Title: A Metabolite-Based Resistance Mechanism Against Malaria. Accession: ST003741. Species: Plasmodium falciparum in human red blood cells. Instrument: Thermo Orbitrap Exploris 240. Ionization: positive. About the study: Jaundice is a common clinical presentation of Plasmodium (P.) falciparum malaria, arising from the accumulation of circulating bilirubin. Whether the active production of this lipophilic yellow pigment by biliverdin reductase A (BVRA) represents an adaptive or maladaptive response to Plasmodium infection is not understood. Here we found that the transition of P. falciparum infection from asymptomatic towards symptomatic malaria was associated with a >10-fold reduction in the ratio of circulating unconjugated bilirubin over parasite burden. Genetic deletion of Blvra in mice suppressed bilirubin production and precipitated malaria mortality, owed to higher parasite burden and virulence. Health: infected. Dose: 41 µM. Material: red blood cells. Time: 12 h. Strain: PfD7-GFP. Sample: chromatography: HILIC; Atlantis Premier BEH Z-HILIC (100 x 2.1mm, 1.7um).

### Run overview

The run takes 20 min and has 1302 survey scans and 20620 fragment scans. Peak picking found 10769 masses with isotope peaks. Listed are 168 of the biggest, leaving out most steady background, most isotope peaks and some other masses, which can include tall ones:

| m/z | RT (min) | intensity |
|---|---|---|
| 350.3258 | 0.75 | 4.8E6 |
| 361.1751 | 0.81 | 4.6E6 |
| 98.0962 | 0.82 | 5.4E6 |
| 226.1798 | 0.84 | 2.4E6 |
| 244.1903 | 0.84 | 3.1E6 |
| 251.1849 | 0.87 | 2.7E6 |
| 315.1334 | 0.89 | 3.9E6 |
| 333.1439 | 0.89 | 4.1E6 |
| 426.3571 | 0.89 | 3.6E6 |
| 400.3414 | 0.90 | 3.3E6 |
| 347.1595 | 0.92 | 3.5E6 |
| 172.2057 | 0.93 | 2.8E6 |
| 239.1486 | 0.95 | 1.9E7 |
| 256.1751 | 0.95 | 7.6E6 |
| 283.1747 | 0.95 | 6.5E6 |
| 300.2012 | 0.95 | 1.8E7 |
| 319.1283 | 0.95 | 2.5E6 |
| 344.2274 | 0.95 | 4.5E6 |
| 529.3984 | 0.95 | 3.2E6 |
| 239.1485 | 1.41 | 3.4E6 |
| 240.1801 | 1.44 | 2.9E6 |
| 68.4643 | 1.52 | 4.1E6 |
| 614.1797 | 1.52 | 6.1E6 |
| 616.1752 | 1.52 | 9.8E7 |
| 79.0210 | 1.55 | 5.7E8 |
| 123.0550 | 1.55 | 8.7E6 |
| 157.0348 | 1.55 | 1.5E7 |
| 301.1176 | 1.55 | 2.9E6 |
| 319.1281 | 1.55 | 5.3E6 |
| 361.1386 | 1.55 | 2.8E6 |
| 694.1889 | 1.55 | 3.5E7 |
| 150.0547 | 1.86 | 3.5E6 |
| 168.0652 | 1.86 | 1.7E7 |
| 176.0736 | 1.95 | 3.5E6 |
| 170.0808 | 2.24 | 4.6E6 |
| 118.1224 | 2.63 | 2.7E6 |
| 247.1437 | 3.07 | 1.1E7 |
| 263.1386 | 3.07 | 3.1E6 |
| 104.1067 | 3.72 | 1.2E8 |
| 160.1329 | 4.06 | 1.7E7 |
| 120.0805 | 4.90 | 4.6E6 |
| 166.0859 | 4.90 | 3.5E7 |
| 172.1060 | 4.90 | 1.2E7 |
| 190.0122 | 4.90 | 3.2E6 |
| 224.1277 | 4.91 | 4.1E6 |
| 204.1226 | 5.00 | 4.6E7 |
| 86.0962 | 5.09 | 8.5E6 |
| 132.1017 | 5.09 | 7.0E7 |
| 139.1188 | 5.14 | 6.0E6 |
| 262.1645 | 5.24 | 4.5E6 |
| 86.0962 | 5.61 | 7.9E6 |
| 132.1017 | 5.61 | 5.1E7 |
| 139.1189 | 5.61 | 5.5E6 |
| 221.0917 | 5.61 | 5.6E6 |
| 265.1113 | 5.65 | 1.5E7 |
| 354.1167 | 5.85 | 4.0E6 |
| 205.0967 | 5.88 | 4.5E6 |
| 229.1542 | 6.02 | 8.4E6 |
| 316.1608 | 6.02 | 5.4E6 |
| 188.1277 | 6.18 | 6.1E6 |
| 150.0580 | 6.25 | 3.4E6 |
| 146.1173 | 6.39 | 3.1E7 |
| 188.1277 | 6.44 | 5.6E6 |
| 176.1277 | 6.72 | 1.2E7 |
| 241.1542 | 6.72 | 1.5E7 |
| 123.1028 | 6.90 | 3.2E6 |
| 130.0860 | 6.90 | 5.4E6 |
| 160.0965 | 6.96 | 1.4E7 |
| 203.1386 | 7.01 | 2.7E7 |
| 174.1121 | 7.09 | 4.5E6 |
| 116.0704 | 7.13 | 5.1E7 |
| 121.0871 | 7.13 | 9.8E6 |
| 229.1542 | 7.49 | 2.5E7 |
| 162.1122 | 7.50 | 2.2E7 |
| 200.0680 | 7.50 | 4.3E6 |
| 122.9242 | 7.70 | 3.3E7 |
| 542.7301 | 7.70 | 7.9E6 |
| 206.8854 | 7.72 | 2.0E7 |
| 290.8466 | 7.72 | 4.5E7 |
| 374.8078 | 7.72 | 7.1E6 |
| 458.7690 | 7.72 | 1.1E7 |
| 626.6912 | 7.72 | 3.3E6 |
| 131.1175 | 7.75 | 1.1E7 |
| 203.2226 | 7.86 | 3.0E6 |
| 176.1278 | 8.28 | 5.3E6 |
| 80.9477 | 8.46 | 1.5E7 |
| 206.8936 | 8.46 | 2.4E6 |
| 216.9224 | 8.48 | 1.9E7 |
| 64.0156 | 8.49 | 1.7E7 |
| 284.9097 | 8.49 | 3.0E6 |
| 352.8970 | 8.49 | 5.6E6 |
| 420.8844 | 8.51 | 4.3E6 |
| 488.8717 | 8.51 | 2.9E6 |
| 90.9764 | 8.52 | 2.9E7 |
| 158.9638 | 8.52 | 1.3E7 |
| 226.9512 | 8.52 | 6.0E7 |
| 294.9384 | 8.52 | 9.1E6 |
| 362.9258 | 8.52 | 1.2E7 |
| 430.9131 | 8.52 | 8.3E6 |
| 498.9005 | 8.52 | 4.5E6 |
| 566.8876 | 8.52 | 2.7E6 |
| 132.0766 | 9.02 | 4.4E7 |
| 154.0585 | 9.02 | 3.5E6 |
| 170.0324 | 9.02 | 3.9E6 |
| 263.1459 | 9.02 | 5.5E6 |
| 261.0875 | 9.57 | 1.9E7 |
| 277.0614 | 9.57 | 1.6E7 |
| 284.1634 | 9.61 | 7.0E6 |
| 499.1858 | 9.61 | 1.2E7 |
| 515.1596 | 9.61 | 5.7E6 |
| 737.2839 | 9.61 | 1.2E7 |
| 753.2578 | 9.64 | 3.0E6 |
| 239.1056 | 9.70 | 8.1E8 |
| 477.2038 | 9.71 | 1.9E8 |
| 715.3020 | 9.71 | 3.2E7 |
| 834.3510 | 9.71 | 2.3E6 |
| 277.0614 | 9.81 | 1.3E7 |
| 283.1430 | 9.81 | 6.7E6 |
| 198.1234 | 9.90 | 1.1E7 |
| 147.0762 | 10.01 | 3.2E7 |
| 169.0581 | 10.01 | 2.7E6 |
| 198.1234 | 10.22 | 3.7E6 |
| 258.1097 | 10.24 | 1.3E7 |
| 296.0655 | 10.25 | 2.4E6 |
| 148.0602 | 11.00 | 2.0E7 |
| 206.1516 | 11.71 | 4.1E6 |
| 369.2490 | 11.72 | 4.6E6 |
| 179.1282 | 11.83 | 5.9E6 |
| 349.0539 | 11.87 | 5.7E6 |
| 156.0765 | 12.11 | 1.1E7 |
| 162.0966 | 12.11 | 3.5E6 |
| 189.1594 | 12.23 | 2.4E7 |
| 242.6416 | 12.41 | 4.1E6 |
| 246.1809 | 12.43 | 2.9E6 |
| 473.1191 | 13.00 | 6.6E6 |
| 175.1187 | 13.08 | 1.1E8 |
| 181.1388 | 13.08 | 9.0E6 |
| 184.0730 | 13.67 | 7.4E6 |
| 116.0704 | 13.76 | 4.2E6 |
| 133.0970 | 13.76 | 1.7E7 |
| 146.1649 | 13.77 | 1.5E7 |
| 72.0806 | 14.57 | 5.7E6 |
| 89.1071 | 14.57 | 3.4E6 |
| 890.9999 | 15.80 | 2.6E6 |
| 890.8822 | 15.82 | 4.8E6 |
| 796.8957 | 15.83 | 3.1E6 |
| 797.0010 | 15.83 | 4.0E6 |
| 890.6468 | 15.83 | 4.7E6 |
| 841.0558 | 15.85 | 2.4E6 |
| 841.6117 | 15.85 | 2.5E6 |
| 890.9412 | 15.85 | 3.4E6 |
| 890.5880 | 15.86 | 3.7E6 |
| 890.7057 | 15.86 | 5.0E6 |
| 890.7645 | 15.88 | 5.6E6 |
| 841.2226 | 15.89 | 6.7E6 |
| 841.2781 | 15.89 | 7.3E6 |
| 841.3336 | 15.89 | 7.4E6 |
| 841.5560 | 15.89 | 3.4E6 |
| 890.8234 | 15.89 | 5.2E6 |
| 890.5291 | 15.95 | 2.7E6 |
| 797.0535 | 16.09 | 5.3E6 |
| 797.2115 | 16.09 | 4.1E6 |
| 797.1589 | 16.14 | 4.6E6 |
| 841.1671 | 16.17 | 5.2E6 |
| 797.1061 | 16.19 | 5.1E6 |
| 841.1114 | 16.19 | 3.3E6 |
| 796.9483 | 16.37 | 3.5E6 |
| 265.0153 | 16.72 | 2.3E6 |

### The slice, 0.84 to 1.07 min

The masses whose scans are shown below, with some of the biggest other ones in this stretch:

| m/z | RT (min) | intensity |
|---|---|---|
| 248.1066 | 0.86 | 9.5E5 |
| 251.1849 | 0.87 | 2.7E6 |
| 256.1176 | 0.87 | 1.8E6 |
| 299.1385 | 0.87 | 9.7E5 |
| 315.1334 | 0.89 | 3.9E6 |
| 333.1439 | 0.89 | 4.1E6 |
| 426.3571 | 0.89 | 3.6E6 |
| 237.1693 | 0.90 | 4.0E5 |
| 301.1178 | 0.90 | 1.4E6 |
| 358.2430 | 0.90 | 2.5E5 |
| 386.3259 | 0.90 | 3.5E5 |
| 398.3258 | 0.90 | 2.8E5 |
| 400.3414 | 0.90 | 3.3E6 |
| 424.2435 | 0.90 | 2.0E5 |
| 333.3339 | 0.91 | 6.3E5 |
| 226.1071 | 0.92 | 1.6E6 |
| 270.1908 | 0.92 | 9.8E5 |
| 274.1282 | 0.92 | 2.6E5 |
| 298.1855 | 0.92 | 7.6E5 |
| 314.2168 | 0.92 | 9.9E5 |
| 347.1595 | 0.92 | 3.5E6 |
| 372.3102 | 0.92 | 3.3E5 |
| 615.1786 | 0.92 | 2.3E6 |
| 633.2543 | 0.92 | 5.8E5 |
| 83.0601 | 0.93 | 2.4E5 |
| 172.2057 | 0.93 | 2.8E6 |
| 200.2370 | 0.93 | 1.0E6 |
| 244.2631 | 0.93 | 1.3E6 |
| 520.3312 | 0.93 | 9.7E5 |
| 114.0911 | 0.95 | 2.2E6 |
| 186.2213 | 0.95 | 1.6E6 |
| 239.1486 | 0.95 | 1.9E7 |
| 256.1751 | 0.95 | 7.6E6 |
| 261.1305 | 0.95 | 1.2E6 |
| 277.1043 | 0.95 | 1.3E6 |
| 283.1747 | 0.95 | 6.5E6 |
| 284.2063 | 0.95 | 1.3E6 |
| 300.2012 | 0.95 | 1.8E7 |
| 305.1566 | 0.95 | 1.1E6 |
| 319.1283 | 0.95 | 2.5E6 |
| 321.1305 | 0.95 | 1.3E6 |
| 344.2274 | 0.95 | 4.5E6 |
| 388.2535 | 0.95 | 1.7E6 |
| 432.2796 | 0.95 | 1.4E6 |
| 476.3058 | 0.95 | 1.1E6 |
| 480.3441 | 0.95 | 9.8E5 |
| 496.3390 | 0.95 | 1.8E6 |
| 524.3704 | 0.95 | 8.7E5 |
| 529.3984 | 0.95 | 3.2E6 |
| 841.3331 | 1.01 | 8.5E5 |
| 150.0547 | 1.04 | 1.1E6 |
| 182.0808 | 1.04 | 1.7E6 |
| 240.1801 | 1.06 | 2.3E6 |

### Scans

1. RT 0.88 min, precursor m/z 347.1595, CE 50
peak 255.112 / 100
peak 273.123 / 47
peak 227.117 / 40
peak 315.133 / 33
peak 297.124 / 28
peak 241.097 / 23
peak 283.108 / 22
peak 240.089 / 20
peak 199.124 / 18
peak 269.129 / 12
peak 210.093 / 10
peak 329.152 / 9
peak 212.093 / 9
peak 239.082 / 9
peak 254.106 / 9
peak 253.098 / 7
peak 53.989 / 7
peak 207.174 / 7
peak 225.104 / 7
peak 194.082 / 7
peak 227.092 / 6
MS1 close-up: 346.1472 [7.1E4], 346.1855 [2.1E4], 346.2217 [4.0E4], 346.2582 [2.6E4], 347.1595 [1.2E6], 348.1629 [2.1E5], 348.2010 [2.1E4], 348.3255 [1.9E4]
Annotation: C18H23N2O5+; most likely C18H22N2O5 as [M+H]+. No structure assigned.
Peak assignments:
194.082 C10H12NO3+
199.124 C13H15N2+
227.117 C14H15N2O+
240.089 C14H12N2O2+•
241.097 C14H13N2O2+
255.112 C15H15N2O2+ (loss of C3H8O3)
269.129 C16H17N2O2+ (loss of C2H6O3)
273.123 C15H17N2O3+ (loss of C3H6O2)
283.108 C16H15N2O3+
297.124 C17H17N2O3+
315.133 C17H19N2O4+ (loss of CH4O)

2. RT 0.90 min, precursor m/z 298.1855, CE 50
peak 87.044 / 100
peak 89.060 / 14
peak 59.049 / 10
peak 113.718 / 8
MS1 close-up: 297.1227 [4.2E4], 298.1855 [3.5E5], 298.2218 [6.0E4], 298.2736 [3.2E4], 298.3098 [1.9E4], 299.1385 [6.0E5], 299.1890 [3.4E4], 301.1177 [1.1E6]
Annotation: C12H28NO7+; most likely C12H24O7 as [M+NH4]+. No structure assigned.
Peak assignments:
59.049 C3H7O+
87.044 C4H7O2+
89.060 C4H9O2+

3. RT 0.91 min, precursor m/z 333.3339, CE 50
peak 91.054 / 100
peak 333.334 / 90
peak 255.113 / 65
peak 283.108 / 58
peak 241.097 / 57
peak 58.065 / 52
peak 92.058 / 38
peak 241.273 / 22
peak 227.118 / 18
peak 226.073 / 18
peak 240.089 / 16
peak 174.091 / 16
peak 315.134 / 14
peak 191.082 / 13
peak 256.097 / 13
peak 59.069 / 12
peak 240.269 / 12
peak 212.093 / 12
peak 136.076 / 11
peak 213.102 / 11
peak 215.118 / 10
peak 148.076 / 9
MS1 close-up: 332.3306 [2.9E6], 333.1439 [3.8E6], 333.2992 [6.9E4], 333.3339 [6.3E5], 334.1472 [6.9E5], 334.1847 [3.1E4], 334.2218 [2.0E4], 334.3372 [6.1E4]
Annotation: The ion is C23H42N+. The selected precursor is its M+1 isotope peak. The spectrum may be mixed.

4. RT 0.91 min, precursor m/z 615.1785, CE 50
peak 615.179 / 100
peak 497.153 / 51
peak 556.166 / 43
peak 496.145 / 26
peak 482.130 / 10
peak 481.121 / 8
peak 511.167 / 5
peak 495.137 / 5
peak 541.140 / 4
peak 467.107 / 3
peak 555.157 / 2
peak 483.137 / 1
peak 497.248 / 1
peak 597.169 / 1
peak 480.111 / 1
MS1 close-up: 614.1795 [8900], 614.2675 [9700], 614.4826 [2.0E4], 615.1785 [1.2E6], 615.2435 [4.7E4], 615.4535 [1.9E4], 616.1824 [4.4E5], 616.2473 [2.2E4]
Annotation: No confident match or formula.

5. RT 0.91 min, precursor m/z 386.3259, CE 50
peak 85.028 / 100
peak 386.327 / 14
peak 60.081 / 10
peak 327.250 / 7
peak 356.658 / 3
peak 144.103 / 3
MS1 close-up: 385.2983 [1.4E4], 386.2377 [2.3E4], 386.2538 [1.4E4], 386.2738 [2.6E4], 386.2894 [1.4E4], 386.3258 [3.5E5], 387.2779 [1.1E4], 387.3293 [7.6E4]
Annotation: The ion is C22H44NO4+. Class: Fatty Acyls.
Peak assignments:
60.081 C3H10N+
85.028 C4H5O2+
386.327 precursor

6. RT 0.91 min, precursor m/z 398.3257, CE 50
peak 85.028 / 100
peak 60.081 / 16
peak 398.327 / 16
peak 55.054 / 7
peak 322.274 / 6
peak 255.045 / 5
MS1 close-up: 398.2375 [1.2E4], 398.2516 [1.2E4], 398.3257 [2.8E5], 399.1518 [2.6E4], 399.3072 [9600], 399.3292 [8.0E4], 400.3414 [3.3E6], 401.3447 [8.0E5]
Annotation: The ion is C23H44NO4+. Class: Fatty Acyls.
Peak assignments:
55.054 C4H7+
60.081 C3H10N+
85.028 C4H5O2+
322.274 C20H36NO2+ (loss of C3H8O2)
398.327 precursor

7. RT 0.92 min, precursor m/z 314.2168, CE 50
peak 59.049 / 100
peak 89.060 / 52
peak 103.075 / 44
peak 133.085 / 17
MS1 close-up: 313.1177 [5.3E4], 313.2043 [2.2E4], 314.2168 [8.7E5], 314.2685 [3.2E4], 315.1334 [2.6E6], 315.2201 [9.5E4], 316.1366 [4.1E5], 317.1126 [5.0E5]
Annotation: [M+NH4]+ of C13H28O7, probably hexaethylene glycol monomethyl ether, COCCOCCOCCOCCOCCOCCO. Class: Organooxygen compounds.
Ranked candidates for C13H28O7 [M+NH4]+:
hexaethylene glycol monomethyl ether, COCCOCCOCCOCCOCCOCCO: 0.72
not listed: 0.28
Peak assignments:
59.049 C3H7O+
89.060 C4H9O2+
103.075 C5H11O2+ from *CCOCCOC
133.085 C6H13O3+

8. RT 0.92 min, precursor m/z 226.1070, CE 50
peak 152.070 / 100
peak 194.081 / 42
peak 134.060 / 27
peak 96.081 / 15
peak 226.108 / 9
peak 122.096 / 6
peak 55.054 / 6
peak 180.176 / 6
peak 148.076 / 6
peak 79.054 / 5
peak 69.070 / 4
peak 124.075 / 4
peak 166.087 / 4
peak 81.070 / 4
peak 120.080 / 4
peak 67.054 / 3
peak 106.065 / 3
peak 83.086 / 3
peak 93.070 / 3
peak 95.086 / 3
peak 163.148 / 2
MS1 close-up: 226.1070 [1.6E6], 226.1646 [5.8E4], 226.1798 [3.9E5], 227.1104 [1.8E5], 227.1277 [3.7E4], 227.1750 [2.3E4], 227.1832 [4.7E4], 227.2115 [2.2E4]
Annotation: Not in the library, but it fragments like 3-[5-acetyl-4-(carboxymethyl)-1H-pyrrol-3-yl]propanoic acid (CC(=O)c1[nH]cc(CCC(=O)O)c1CC(=O)O) offset by -13.9793 = +H2 -O. (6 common, 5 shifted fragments) That gives C11H15NO4 ([M+H]+). The formula is firmer than the structure.
Peak assignments:
79.054 C6H7+
81.070 C6H9+
93.070 C7H9+
96.081 C6H10N+
106.065 C7H8N+
120.080 C8H10N+
124.075 C7H10NO+
134.060 C8H8NO+ (loss of C3H8O3)
148.076 C9H10NO+ (loss of C2H6O3)
152.070 C8H10NO2+ (loss of C3H6O2)
166.087 C9H12NO2+ (loss of C2H4O2)
194.081 C10H12NO3+ (loss of CH4O)
226.108 precursor

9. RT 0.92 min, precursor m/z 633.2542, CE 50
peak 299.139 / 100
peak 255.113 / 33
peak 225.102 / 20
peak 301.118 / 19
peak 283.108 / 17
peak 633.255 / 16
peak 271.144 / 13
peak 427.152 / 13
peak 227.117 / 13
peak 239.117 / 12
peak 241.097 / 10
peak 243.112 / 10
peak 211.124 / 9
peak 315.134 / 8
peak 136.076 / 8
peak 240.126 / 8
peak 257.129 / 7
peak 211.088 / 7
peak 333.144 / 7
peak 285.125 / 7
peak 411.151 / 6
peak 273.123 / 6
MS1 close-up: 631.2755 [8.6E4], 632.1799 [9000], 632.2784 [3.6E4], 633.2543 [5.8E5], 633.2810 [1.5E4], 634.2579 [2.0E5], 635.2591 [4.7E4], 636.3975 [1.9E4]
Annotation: Tentative composition C33H37N4O9+. The call may need more than this one scan.
Peak assignments:
136.076 C8H10NO+
211.124 C14H15N2+
225.102 C14H13N2O+
227.117 C14H15N2O+
239.117 C15H15N2O+
241.097 C14H13N2O2+
243.112 C14H15N2O2+
255.113 C15H15N2O2+
257.129 C15H17N2O2+
271.144 C16H19N2O2+
273.123 C15H17N2O3+
283.108 C16H15N2O3+
299.139 C17H19N2O3+
301.118 C16H17N2O4+
315.134 C17H19N2O4+
333.144 C17H21N2O5+
411.151 C17H23N4O8+
427.152 C25H21N3O4+•
633.255 precursor

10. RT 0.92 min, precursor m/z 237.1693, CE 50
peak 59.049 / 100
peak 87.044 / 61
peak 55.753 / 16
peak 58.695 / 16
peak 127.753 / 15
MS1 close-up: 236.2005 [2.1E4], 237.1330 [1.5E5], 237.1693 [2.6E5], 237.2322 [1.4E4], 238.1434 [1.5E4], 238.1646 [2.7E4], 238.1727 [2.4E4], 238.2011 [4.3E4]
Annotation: C11H25O5+; most likely C11H24O5 as [M+H]+. No structure assigned. Class: Organooxygen compounds.
Ranked candidates for C11H24O5 [M+H]+:
1,1-diethoxy-2-[2-(2-methoxyethoxy)ethoxy]ethane, CCOC(COCCOCCOC)OCC: 0.36
not listed: 0.64
Peak assignments:
59.049 C3H7O+
87.044 C4H7O2+

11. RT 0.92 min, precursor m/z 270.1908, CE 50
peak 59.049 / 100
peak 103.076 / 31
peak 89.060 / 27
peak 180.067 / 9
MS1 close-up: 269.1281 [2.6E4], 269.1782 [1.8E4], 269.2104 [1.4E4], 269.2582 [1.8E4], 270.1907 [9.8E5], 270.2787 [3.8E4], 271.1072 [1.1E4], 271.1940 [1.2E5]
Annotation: 2,5,8,11,14-Pentaoxahexadecan-16-ol, COCCOCCOCCOCCOCCO; C11H24O6, [M+NH4]+. No standard was run. Class: Organooxygen compounds.
Ranked candidates for C11H24O6 [M+NH4]+:
2,5,8,11,14-Pentaoxahexadecan-16-ol, COCCOCCOCCOCCOCCO: 0.91
not listed: 0.09
Peak assignments:
59.049 C3H7O+
89.060 C4H9O2+
103.076 C5H11O2+ from *CCOCCOC

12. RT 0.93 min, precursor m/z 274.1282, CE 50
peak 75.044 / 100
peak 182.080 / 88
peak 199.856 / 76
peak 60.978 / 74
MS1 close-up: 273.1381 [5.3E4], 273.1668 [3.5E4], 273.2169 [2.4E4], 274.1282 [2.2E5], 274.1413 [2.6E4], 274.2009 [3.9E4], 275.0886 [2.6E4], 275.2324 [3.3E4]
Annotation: The ion is C12H20NO6+. Another ion of the same compound would help confirm this.
Peak assignments:
75.044 C3H7O2+
182.080 C9H12NO3+ (loss of C3H8O3)

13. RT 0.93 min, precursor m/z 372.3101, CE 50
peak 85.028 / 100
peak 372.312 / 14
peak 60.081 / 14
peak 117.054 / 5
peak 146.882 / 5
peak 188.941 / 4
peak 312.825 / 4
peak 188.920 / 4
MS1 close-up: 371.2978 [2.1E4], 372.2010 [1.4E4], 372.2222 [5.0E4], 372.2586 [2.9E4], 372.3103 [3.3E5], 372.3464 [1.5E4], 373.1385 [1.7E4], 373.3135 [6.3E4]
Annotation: The ion is C21H42NO4+. Class: Fatty Acyls.
Peak assignments:
60.081 C3H10N+
85.028 C4H5O2+
117.054 C5H9O3+
372.312 precursor

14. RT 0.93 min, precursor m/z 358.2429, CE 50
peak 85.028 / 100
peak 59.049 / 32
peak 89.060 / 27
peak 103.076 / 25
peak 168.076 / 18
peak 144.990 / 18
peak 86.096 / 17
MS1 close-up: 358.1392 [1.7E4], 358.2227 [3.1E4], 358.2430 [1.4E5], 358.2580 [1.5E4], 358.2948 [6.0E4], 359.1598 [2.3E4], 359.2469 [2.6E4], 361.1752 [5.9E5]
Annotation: Tentatively COCCOCCOCCOCCOCCOCCOCCO (C15H32O8, [M+NH4]+). Class: Organooxygen compounds.
Ranked candidates for C15H32O8 [M+NH4]+:
COCCOCCOCCOCCOCCOCCOCCO: 0.62
not listed: 0.38
Peak assignments:
59.049 C3H7O+
85.028 C4H5O2+
89.060 C4H9O2+
103.076 C5H11O2+

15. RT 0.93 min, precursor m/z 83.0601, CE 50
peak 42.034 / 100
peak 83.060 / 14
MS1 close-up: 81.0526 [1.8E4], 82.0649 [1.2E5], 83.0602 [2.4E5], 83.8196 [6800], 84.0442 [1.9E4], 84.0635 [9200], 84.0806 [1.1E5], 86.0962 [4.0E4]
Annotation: The ion is C4H7N2+. A better scan would help confirm this.
Peak assignments:
42.034 C2H4N+ (loss of C2H3N)
83.060 precursor

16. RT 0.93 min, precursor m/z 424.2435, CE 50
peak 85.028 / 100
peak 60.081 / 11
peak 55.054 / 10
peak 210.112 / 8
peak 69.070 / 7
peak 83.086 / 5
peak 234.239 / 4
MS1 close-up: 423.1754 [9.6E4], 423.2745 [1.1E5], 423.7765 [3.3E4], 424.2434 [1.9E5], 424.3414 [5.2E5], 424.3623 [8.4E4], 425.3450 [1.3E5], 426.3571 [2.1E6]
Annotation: Candidate ion formulas, none certain: C21H34N3O6+ 0.90. Top candidate: [M+H]+ of C21H33N3O6. If C21H34N3O6+: fragment formulas: 210.112 C11H16NO3+, 85.028 C4H5O2+, 83.086 C6H11+, 69.070 C5H9+, 60.081 C3H10N+, 55.054 C4H7+. The spectrum may be mixed.

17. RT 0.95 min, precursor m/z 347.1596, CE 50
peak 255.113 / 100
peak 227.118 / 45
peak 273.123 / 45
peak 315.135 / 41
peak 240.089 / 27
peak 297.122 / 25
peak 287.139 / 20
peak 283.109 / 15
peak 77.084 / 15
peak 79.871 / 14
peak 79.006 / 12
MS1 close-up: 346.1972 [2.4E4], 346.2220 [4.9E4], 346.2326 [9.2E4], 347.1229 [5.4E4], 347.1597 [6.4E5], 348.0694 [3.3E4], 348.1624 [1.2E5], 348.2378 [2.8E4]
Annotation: C18H23N2O5+; most likely C18H22N2O5 as [M+H]+. No structure assigned.
Peak assignments:
79.006 C4HNO+•
227.118 C14H15N2O+
240.089 C14H12N2O2+•
255.113 C15H15N2O2+ (loss of C3H8O3)
273.123 C15H17N2O3+ (loss of C3H6O2)
287.139 C16H19N2O3+ (loss of C2H4O2)
297.122 C17H17N2O3+

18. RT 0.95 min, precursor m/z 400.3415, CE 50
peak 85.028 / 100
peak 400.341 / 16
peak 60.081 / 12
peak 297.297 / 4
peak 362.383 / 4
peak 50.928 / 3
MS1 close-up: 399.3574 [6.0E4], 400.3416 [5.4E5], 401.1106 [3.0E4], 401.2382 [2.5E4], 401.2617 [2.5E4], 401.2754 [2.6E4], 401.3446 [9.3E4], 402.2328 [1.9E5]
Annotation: The ion is C23H46NO4+. Class: Fatty Acyls.
Peak assignments:
60.081 C3H10N+
85.028 C4H5O2+
400.341 precursor

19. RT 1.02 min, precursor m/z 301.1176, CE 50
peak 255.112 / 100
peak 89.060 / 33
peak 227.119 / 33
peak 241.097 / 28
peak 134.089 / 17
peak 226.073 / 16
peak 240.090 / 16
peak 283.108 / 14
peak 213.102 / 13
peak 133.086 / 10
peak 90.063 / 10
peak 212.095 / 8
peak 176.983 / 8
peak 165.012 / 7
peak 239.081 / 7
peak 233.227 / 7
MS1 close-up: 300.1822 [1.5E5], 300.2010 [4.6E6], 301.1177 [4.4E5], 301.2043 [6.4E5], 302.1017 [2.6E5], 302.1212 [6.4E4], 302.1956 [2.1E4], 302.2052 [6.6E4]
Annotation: C16H17N2O4+; most likely C16H16N2O4 as [M+H]+. No structure assigned. The spectrum may be mixed.
Ranked candidates for C16H16N2O4 [M+H]+:
C=CC1=C(C)C(=CC2=C(C)C(=CCC(=O)O)C(=O)N2)NC1=O (in silico): 0.05
C=CC1=C(C)C(=O)NC1=CC1=C(C)C(=CCC(=O)O)C(=O)N1 (in silico): 0.05
not listed: 0.90
Peak assignments:
213.102 C13H13N2O+ (loss of C3H4O3)
226.073 C13H10N2O2+•
239.081 C14H11N2O2+ (loss of C2H6O2)
240.090 C14H12N2O2+•
241.097 C14H13N2O2+ (loss of C2H4O2)
255.112 C15H15N2O2+ (loss of CH2O2)
283.108 C16H15N2O3+ (loss of H2O)

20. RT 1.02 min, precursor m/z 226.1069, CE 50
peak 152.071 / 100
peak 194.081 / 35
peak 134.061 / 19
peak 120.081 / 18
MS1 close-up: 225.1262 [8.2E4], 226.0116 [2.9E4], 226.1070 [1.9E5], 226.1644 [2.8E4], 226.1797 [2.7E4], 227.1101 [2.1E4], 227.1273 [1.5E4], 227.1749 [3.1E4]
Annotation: C11H16NO4+; most likely C11H15NO4 as [M+H]+. No structure assigned.
Peak assignments:
120.081 C8H10N+
134.061 C8H8NO+ (loss of C3H8O3)
152.071 C8H10NO2+ (loss of C3H6O2)
194.081 C10H12NO3+ (loss of CH4O)

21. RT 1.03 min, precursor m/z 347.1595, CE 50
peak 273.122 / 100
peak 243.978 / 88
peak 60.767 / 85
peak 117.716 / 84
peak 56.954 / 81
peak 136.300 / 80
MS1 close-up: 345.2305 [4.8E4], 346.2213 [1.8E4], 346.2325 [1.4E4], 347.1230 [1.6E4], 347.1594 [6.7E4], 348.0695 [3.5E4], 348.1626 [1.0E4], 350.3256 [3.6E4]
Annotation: The ion is C18H23N2O5+. A better scan would help confirm this. Much of the strong signal is not assigned to this ion.

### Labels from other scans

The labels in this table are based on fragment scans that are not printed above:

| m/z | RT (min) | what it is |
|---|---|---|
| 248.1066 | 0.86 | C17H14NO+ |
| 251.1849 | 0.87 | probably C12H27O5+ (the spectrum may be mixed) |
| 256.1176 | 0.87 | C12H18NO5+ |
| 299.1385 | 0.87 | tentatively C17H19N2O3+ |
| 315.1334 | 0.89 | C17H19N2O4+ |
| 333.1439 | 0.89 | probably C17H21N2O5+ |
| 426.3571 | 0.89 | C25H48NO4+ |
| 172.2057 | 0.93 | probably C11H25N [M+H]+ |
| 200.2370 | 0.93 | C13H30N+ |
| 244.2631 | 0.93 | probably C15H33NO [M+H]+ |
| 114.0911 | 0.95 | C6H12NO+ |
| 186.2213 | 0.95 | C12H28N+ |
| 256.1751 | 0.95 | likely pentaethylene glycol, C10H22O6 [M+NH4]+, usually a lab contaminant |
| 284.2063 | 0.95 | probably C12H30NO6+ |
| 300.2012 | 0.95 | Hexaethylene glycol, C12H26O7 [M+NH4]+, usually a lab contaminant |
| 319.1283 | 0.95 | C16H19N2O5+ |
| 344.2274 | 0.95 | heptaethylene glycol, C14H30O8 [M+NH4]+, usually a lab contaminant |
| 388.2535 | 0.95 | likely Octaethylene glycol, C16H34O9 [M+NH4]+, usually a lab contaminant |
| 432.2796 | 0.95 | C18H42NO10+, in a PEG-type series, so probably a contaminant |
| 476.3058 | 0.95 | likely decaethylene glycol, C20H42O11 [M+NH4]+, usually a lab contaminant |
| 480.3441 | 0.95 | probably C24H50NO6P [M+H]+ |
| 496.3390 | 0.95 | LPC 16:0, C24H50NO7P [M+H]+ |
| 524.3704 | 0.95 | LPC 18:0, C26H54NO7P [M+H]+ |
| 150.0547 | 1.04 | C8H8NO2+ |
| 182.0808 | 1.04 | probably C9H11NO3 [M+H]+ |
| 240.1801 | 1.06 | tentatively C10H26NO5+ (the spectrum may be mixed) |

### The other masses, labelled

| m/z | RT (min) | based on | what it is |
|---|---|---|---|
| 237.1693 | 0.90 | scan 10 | probably C11H24O5 [M+H]+ |
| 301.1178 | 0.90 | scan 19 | probably C16H16N2O4 [M+H]+ (the spectrum may be mixed) |
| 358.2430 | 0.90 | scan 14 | tentatively COCCOCCOCCOCCOCCOCCOCCO, C15H32O8 [M+NH4]+, usually a lab contaminant |
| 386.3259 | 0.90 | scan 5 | C22H44NO4+ |
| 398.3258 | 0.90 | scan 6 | C23H44NO4+ |
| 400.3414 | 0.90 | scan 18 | C23H46NO4+ |
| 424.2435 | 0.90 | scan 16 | not assigned |
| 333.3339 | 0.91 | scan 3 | perhaps an isotope peak of C23H42N+ |
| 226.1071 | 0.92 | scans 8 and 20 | probably C11H15NO4 [M+H]+ |
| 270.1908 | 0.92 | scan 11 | 2,5,8,11,14-Pentaoxahexadecan-16-ol, C11H24O6 [M+NH4]+, usually a lab contaminant |
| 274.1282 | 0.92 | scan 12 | probably C12H20NO6+ |
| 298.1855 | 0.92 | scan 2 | probably C12H24O7 [M+NH4]+ |
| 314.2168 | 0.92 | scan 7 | likely hexaethylene glycol monomethyl ether, C13H28O7 [M+NH4]+, usually a lab contaminant |
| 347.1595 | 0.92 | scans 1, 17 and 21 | probably C18H22N2O5 [M+H]+ |
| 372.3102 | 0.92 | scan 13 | C21H42NO4+ |
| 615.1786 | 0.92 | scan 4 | not assigned |
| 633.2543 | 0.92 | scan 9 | tentatively C33H37N4O9+ |
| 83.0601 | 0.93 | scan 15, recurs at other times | probably C4H7N2+ (perhaps background, or a peak's tail) |
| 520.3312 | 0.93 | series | likely a PEG-type polymer or detergent, in a series with steps of C2H4O |
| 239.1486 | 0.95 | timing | probably [M+H]+ of the molecule that gives 256.1751 (likely pentaethylene glycol), usually a lab contaminant |
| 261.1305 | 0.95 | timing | probably [M+Na]+ of the molecule that gives 256.1751 (likely pentaethylene glycol), usually a lab contaminant |
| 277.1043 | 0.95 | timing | probably [M+K]+ of the molecule that gives 256.1751 (likely pentaethylene glycol), usually a lab contaminant |
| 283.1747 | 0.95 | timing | probably [M+H]+ of the molecule that gives 300.2012 (Hexaethylene glycol), usually a lab contaminant |
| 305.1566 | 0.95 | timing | probably [M+Na]+ of the molecule that gives 300.2012 (Hexaethylene glycol), usually a lab contaminant |
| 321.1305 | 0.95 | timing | probably [M+K]+ of the molecule that gives 300.2012 (Hexaethylene glycol), usually a lab contaminant |
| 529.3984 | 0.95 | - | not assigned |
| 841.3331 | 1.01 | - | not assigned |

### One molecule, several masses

- At 0.95 min, 4 masses probably come from one molecule, Hexaethylene glycol (C12H26O7), usually a lab contaminant: 300.2012 [M+NH4]+, 283.1747 [M+H]+, 305.1566 [M+Na]+ and 321.1305 [M+K]+.
- At 0.95 min, 4 masses probably come from one molecule, likely pentaethylene glycol (C10H22O6), usually a lab contaminant: 256.1751 [M+NH4]+, 239.1486 [M+H]+, 261.1305 [M+Na]+ and 277.1043 [M+K]+.